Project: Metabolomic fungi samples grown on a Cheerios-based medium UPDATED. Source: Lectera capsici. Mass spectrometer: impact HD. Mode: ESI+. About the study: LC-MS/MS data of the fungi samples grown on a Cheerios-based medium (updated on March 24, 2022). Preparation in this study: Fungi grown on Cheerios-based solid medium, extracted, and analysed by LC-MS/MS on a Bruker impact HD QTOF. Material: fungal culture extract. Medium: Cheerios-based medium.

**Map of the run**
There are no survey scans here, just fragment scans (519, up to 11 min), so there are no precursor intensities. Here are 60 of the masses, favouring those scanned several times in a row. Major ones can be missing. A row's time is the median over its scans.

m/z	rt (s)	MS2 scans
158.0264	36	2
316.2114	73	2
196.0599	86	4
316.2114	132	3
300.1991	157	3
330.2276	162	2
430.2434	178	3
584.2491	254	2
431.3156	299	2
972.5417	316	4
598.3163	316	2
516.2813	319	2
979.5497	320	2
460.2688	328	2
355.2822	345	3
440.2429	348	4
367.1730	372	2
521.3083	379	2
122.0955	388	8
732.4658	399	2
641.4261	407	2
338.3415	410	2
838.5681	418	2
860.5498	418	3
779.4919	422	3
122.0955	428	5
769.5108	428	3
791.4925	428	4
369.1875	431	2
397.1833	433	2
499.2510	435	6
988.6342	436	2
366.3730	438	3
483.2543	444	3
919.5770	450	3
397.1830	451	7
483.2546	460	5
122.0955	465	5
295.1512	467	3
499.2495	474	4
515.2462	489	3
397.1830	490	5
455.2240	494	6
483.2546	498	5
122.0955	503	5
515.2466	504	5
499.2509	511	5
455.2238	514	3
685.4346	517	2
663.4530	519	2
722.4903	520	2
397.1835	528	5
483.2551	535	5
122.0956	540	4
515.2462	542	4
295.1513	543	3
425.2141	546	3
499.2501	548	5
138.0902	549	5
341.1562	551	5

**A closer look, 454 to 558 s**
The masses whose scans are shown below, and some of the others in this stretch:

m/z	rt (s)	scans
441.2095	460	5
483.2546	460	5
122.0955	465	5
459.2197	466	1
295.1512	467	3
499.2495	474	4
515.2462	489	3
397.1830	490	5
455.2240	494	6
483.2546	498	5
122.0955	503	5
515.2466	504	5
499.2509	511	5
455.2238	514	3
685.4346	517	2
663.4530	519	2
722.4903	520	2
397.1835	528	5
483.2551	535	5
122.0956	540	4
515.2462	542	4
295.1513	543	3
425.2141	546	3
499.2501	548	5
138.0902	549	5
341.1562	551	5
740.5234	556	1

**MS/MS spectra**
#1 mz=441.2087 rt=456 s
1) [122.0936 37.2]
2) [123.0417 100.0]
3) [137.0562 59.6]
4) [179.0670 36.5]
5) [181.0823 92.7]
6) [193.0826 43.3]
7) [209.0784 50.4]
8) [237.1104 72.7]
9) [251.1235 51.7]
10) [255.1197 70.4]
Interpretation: Ion C20H34NaO9+, likely [M+Na]+ of C20H34O9; structure open. This scan alone may not settle the call. Confidence 0.78.
Annotated peaks: 179.0670 = C8H12NaO3+ | 193.0826 = C9H14NaO3+ | 251.1235 = C12H20NaO4+ loss of C8H14O5

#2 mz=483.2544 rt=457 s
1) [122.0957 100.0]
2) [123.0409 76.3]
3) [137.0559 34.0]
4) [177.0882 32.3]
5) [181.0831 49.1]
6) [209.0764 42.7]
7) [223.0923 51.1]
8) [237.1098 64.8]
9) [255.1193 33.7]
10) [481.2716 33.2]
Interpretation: Tentative composition C23H40NaO9+. This scan alone may not settle the call. Confidence 0.66.
Annotated peaks: 177.0882 = C9H14NaO2+ | 223.0923 = C10H16NaO4+

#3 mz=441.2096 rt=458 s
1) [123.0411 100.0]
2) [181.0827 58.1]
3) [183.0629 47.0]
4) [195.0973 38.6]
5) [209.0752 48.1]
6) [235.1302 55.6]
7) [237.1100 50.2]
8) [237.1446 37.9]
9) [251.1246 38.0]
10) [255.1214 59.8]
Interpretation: Ion C20H34NaO9+, likely [M+Na]+ of C20H34O9; structure open. This scan alone may not settle the call. Confidence 0.81.
Annotated peaks: 195.0973 = C9H16NaO3+ | 237.1446 = C12H22NaO3+ | 255.1214 = C13H19O5+ loss of C7H15NaO4

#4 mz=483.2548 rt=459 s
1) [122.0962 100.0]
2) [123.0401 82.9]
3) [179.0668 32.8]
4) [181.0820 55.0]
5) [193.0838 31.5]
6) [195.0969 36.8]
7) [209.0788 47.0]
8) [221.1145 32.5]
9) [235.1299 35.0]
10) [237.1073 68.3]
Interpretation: Tentative composition C23H40NaO9+. This scan alone may not settle the call. Confidence 0.71.
Annotated peaks: 179.0668 = C8H12NaO3+ | 195.0969 = C9H16NaO3+

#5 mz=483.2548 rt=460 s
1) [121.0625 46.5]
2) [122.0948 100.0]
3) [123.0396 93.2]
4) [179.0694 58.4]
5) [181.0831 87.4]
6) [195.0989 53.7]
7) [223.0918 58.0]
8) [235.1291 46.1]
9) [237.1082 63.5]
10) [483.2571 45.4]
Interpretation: Tentative composition C23H40NaO9+. This scan alone may not settle the call. Confidence 0.71.
Annotated peaks: 121.0625 = C6H10NaO+ | 179.0694 = C10H11O3+ | 195.0989 = C9H16NaO3+ | 223.0918 = C10H16NaO4+ | 235.1291 = C12H20NaO3+ | 483.2571 = C23H40NaO9+ (precursor)

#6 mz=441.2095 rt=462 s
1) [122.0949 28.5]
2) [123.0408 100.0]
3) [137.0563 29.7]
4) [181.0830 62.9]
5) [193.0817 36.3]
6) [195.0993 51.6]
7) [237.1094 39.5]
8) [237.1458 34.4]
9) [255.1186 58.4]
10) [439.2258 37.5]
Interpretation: Ion C20H34NaO9+, likely [M+Na]+ of C20H34O9; structure open. This scan alone may not settle the call. Confidence 0.74.
Annotated peaks: 193.0817 = C9H14NaO3+ | 255.1186 = C11H20NaO5+ loss of C9H14O4

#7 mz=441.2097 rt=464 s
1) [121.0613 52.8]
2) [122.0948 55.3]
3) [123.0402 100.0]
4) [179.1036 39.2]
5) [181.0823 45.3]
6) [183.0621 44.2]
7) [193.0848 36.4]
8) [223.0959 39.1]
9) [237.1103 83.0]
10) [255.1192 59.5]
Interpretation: Tentative composition C20H34NaO9+. This scan alone may not settle the call. Confidence 0.79.
Annotated peaks: 121.0613 = C6H10NaO+ | 179.1036 = C9H16NaO2+ | 183.0621 = C7H12NaO4+ | 193.0848 = C11H13O3+ | 223.0959 = C12H15O4+ | 255.1192 = C11H20NaO5+ loss of C9H14O4

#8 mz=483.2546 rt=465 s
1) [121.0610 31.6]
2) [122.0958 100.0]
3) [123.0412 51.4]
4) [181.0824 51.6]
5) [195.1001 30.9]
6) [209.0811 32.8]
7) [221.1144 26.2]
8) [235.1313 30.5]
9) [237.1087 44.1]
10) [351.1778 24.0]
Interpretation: Tentative composition C23H40NaO9+. This scan alone may not settle the call. Confidence 0.58.
Annotated peaks: 121.0610 = C6H10NaO+ | 195.1001 = C11H15O3+ | 235.1313 = C14H19O3+ | 351.1778 = C17H28NaO6+ loss of C6H12O3

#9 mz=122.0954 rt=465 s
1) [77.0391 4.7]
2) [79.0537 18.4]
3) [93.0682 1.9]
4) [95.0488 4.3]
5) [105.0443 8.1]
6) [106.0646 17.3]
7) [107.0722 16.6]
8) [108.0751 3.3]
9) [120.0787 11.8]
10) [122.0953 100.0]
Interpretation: Ion C8H12N+, likely [M+H]+ of C8H11N; structure open. Confidence 0.89.
Annotated peaks: 77.0391 = C6H5+ loss of C2H7N | 79.0537 = C6H7+ loss of C2H5N | 93.0682 = C7H9+ loss of CH3N | 106.0646 = C7H8N+ loss of CH4 | 107.0722 = C7H9N+• | 122.0953 = C8H12N+ (precursor)
Ranked candidates for C8H11N [M+H]+: 2,4,6-Trimethylpyridine, Cc1cc(C)nc(C)c1, p=21% | 3,5-Xylidine, Cc1cc(C)cc(N)c1, p=4% | 2,3-Xylidine, Cc1cccc(N)c1C, p=3% | 2,4-Dimethylaniline, Cc1ccc(N)c(C)c1, p=3% | none of these, p=69%

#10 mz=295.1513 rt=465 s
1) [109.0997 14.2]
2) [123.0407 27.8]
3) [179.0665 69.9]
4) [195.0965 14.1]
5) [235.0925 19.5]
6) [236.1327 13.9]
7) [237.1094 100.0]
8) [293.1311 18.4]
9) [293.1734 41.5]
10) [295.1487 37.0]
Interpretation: Tentative composition C14H24NaO5+. This scan alone may not settle the call. Confidence 0.73.
Annotated peaks: 109.0997 = C8H13+ loss of C6H11NaO5 | 179.0665 = C8H12NaO3+ loss of C6H12O2 | 235.0925 = C11H16NaO4+ loss of C3H8O | 295.1487 = C14H24NaO5+ (precursor)

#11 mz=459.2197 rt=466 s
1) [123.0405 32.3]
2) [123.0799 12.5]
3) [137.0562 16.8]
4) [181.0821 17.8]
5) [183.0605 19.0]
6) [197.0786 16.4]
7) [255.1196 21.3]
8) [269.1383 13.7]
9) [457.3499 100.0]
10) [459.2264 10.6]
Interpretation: Likely magnesium adduct ion: MgC16H38N3O8Cl+. Confidence 0.85.

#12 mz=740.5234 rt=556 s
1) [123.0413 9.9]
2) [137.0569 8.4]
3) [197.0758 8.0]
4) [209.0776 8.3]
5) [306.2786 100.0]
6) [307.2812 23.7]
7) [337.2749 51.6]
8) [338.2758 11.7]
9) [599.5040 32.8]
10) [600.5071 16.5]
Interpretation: [M+H]+ of PE 36:4, C41H74NO8P (rule-based lipid annotation). Sum composition; the individual chains are not resolved.
Annotated peaks: 306.2786 = C20H36NO+ | 337.2749 = C24H35N+• | 599.5040 = C39H67O4+ loss of C2H8NO4P | 600.5071 = C35H71NO4P+ loss of C6H4O4

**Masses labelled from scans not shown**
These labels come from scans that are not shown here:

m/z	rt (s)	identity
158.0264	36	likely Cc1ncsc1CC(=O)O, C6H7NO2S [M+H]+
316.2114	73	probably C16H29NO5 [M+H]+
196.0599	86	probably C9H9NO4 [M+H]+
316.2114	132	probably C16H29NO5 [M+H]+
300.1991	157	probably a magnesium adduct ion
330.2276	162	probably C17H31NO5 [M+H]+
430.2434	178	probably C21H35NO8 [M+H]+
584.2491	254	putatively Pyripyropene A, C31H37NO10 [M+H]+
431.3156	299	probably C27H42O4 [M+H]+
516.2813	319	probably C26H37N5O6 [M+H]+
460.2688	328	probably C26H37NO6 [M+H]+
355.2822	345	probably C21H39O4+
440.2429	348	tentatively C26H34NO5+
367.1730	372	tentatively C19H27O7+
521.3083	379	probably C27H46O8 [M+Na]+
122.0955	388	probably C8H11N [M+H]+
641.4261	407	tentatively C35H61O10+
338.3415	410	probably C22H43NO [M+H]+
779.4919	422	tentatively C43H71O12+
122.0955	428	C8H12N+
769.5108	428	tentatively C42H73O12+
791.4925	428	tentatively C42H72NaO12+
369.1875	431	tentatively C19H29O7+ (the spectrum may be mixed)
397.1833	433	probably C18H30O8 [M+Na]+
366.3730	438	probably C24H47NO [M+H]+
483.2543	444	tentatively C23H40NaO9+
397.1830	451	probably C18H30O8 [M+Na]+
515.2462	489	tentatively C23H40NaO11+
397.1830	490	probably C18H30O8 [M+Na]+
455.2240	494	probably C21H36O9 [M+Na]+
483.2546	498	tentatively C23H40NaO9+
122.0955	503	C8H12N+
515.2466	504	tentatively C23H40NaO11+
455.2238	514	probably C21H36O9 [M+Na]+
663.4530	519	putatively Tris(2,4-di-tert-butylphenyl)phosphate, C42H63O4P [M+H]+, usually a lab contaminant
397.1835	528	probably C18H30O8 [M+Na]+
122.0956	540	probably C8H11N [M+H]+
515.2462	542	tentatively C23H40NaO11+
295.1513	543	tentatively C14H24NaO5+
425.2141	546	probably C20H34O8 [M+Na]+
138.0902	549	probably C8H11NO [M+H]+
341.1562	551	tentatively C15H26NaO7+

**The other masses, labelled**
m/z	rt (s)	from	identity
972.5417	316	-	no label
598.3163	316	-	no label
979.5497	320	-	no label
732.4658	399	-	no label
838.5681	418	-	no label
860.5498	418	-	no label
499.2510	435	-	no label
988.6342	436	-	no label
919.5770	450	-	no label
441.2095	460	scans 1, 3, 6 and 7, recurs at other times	probably C20H34O9 [M+Na]+ (perhaps background, or a peak's tail)
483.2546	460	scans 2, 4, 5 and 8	tentatively C23H40NaO9+
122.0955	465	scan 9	probably C8H11N [M+H]+
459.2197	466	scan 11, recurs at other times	probably a magnesium adduct ion (perhaps background, or a peak's tail)
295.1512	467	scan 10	tentatively C14H24NaO5+
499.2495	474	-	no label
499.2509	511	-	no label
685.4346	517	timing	probably [M+Na]+ of the molecule that gives 663.4530 (putatively Tris(2,4-di-tert-butylphenyl)phosphate), usually a lab contaminant
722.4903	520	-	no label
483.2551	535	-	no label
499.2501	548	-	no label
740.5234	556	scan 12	PE 36:4, C41H74NO8P [M+H]+

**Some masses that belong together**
- At 519 s, 2 masses probably come from one molecule, putatively Tris(2,4-di-tert-butylphenyl)phosphate (C42H63O4P), usually a lab contaminant: 663.4530 [M+H]+ and 685.4346 [M+Na]+.